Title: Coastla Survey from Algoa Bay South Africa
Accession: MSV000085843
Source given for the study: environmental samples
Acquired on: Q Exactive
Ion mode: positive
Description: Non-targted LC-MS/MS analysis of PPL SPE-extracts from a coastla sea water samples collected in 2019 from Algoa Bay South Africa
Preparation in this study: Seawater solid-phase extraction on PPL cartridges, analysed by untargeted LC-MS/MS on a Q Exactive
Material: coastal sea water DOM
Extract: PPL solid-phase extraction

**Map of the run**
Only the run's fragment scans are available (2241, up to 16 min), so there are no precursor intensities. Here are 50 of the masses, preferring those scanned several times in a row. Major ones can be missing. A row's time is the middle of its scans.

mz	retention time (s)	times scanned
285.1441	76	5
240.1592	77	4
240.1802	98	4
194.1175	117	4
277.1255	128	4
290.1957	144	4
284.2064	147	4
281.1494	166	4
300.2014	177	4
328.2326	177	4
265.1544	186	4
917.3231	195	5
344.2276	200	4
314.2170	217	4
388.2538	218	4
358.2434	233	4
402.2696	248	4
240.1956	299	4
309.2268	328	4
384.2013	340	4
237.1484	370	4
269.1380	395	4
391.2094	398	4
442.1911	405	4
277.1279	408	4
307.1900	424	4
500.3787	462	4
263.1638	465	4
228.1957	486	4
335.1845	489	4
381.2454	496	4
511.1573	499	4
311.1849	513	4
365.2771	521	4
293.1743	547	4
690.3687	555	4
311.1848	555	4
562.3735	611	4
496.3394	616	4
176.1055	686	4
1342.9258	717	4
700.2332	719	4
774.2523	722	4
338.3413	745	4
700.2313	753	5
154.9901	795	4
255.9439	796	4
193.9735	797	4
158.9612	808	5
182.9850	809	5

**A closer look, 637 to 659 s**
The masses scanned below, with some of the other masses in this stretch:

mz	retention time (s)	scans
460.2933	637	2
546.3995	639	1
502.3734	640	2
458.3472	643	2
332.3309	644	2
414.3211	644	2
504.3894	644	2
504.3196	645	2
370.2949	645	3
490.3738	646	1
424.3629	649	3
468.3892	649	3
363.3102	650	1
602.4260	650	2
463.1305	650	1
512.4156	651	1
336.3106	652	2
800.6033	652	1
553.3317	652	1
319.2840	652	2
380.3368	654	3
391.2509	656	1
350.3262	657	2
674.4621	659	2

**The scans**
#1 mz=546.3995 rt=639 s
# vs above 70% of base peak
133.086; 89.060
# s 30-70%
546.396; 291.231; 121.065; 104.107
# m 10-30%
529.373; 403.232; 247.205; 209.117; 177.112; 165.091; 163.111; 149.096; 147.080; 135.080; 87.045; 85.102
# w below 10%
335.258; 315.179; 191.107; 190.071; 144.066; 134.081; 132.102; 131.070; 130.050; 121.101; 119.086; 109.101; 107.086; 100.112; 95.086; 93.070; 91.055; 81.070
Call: Composition C29H56NO8+; not identified further. Estimated probability 1.00. Class: Benzene and substituted derivatives.
Peak formulas, by exact mass:
  546.396 precursor
  529.373 C29H53O8+ (NH3 lost)
  291.231 C19H31O2+
  247.205 C17H27O+
  209.117 C12H17O3+
  190.071 C7H12NO5+
  165.091 C10H13O2+
  163.111 C11H15O+
  149.096 C10H13O+
  147.080 C10H11O+
  135.080 C9H11O+
  121.065 C8H9O+
  109.101 C8H13+
  95.086 C7H11+
  93.070 C7H9+
  91.055 C7H7+
  87.045 C4H7O2+
  85.102 C6H13+
  81.070 C6H9+

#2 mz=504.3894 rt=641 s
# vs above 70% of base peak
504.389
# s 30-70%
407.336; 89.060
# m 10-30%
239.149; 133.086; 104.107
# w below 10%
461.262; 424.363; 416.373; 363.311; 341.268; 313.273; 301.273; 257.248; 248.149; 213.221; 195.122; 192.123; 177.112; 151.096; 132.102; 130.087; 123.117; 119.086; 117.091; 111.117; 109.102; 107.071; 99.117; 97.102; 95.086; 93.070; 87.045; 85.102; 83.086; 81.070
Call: Best ion formula, uncertain: C27H54NO7+. The call may need more than this one scan. Estimated probability 0.69.
Peak formulas, by exact mass:
  504.389 precursor
  407.336 C22H47O6+ (C5H7NO lost)
  313.273 C19H37O3+
  257.248 C16H33O2+
  239.149 C10H23O6+
  192.123 C8H18NO4+
  109.102 C8H13+
  97.102 C7H13+
  95.086 C7H11+
  85.102 C6H13+
  83.086 C6H11+
  81.070 C6H9+

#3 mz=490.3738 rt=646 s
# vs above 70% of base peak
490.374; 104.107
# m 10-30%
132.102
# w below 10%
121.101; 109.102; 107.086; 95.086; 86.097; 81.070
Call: Composition C26H52NO7+; not identified further. Estimated probability 0.99.
Peak formulas, by exact mass:
  490.374 precursor
  132.102 C6H14NO2+
  104.107 C5H14NO+

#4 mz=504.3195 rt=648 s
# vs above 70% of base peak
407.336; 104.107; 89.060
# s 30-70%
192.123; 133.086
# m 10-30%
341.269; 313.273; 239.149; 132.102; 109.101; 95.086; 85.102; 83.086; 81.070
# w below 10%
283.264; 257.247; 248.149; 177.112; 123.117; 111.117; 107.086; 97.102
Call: Composition C22H50NO9S+; not identified further. Estimated probability 0.94. Class: Organic sulfuric acids and derivatives. This scan alone may not settle the call.
Peak formulas, by exact mass:
  407.336 C22H47O6+ (H3NO3S lost)
  341.269 C20H37O4+
  313.273 C19H37O3+
  257.247 C16H33O2+
  248.149 C11H22NO5+
  239.149 C10H23O6+
  192.123 C8H18NO4+
  177.112 C8H17O4+
  133.086 C6H13O3+
  123.117 C9H15+
  111.117 C8H15+
  109.101 C8H13+
  97.102 C7H13+
  95.086 C7H11+
  89.060 C4H9O2+
  85.102 C6H13+
  83.086 C6H11+
  81.070 C6H9+

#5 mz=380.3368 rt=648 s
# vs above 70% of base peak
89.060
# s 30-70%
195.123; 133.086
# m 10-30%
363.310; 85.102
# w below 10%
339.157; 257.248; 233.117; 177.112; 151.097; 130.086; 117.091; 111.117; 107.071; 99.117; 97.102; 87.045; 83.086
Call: Likely 3,6,9,12-Tetraoxatetracosan-1-ol, CCCCCCCCCCCCOCCOCCOCCOCCO or a close isomer (C20H42O5, [M+NH4]+). Estimated probability 0.83. Class: Organooxygen compounds.
Peak formulas, by exact mass:
  363.310 C20H43O5+ (NH3 lost)
  195.123 C8H19O5+
  151.097 C6H15O4+
  107.071 C4H11O3+
  85.102 C6H13+

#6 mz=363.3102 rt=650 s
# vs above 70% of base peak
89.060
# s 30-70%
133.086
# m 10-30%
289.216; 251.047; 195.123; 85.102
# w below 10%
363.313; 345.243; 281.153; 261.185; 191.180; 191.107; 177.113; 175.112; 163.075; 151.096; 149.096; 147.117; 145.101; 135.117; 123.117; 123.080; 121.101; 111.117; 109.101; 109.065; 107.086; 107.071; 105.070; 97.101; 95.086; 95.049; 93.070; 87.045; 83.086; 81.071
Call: Appears at about the same time as scan 5, and together they fit one molecule, C20H42O5, as [M+NH4]+ there and [M+H]+ here. [M+H]+ of C20H42O5; a weak lead is 3,6,9,12-Tetraoxatetracosan-1-ol, CCCCCCCCCCCCOCCOCCOCCOCCO or something close to it. Estimated probability 0.56. Class: Organooxygen compounds.
Peak formulas, by exact mass:
  363.313 precursor
  195.123 C8H19O5+
  191.180 C14H23+
  151.096 C6H15O4+
  121.101 C9H13+
  109.101 C8H13+
  107.086 C8H11+
  107.071 C4H11O3+
  97.101 C7H13+
  95.086 C7H11+
  93.070 C7H9+
  85.102 C6H13+
  83.086 C6H11+
  81.071 C6H9+
Candidates for C20H42O5 [M+H]+, with the chance of each:
  3,6,9,12-Tetraoxatetracosan-1-ol, CCCCCCCCCCCCOCCOCCOCCOCCO 0.29
  2-[2-[2-[2-(3-methylundecoxy)ethoxy]ethoxy]ethoxy]ethanol, CCCCCCCCC(C)CCOCCOCCOCCOCCO 0.03
  none of these 0.68

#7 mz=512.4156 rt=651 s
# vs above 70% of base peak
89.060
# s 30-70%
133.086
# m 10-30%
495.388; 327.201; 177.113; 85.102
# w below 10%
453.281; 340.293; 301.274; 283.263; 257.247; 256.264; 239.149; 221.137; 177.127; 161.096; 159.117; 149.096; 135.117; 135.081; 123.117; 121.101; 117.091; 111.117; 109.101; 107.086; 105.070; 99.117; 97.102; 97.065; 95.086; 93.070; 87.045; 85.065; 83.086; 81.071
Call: [M+NH4]+ of C26H54O8; a weak lead is Dodecylheptaglycol, CCCCCCCCCCCCOCCOCCOCCOCCOCCOCCOCCO or something close to it. Estimated probability 0.68. Class: Organooxygen compounds.
Peak formulas, by exact mass:
  177.113 C8H17O4+
  133.086 C6H13O3+
  117.091 C6H13O2+
  109.101 C8H13+
  107.086 C8H11+
  97.102 C7H13+
  95.086 C7H11+
  93.070 C7H9+
  89.060 C4H9O2+
  87.045 C4H7O2+
  85.102 C6H13+
  81.071 C6H9+

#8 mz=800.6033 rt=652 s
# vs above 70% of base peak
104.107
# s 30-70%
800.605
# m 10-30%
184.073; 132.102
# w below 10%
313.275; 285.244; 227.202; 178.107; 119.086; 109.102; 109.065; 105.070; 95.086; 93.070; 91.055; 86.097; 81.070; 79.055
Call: Best ion formula, uncertain: C48H82NO8+.
Peak formulas, by exact mass:
  800.605 precursor
  132.102 C6H14NO2+
  104.107 C5H14NO+
  86.097 C5H12N+

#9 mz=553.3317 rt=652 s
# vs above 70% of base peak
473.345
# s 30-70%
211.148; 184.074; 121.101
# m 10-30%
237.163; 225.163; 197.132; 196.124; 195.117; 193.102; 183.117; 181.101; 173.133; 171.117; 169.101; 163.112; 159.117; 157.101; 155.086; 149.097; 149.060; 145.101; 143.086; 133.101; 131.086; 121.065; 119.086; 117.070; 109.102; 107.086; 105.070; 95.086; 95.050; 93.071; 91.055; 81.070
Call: By mass alone: 173.133 C13H17+, 171.117 C13H15+, 163.112 C11H15O+, 159.117 C12H15+, 157.101 C12H13+, 155.086 C12H11+, 149.097 C10H13O+, 145.101 C11H13+, 143.086 C11H11+, 133.101 C10H13+, 131.086 C10H11+, 121.101 C9H13+, 121.065 C8H9O+, 119.086 C9H11+, 117.070 C9H9+, 109.102 C8H13+, 107.086 C8H11+, 105.070 C8H9+, 95.086 C7H11+, 95.050 C6H7O+, 93.071 C7H9+, 91.055 C7H7+, 81.070 C6H9+.

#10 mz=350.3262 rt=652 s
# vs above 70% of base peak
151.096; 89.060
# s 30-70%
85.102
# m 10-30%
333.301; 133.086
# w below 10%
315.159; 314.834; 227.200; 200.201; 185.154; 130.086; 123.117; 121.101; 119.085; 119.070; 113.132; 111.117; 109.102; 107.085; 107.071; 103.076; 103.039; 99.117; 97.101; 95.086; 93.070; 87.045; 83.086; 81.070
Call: [M+NH4]+ of C19H40O4; a weak lead is 2-[2-(2-tridecoxyethoxy)ethoxy]ethanol, CCCCCCCCCCCCCOCCOCCOCCO or something close to it. Estimated probability 0.56. Class: Organooxygen compounds.
Peak formulas, by exact mass:
  333.301 C19H41O4+ (NH3 lost)
  151.096 C6H15O4+
  107.071 C4H11O3+
  85.102 C6H13+

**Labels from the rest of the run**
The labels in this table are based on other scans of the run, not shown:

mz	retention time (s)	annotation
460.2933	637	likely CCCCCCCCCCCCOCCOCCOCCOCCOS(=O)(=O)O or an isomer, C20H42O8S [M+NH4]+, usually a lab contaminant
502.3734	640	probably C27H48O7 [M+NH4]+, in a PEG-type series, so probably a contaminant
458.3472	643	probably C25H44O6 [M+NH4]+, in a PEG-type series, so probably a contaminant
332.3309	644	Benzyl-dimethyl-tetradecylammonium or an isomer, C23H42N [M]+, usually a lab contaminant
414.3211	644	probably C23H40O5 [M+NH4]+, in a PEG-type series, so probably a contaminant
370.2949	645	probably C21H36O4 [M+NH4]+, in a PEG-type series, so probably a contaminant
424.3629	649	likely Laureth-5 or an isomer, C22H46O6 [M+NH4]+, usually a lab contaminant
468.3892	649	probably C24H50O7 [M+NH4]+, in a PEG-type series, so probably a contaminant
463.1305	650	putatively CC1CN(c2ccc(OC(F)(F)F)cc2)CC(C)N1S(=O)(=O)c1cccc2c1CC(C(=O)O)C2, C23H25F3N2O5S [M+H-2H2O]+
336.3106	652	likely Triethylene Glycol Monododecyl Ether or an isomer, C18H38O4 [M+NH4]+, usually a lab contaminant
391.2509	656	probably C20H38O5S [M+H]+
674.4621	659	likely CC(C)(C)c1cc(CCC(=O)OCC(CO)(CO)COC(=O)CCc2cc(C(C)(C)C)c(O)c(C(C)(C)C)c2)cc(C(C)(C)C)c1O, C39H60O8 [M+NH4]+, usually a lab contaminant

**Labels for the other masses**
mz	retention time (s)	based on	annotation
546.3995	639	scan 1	C29H56NO8+, in a PEG-type series, so probably a contaminant
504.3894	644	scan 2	tentatively C27H54NO7+
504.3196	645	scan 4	probably C22H50NO9S+
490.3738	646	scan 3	C26H52NO7+
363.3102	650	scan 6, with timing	probably [M+H]+ of the molecule that gives 380.3368 (likely 3,6,9,12-Tetraoxatetracosan-1-ol or an isomer), usually a lab contaminant
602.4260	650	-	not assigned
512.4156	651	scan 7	tentatively Dodecylheptaglycol or an isomer, C26H54O8 [M+NH4]+, usually a lab contaminant
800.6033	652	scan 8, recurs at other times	tentatively C48H82NO8+ (perhaps background, or a peak's tail)
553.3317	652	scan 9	not assigned
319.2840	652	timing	probably [M+H]+ of the molecule that gives 336.3106 (likely Triethylene Glycol Monododecyl Ether or an isomer), usually a lab contaminant
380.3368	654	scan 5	likely 3,6,9,12-Tetraoxatetracosan-1-ol or an isomer, C20H42O5 [M+NH4]+, usually a lab contaminant
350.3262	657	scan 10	tentatively 2-[2-(2-tridecoxyethoxy)ethoxy]ethanol or an isomer, C19H40O4 [M+NH4]+, usually a lab contaminant

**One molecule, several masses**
- At 652 s, 2 masses probably come from one molecule, likely Triethylene Glycol Monododecyl Ether or an isomer (C18H38O4), usually a lab contaminant: 336.3106 [M+NH4]+ and 319.2840 [M+H]+.
- At 654 s, 2 masses probably come from one molecule, likely 3,6,9,12-Tetraoxatetracosan-1-ol or an isomer (C20H42O5), usually a lab contaminant: 380.3368 [M+NH4]+ and 363.3102 [M+H]+.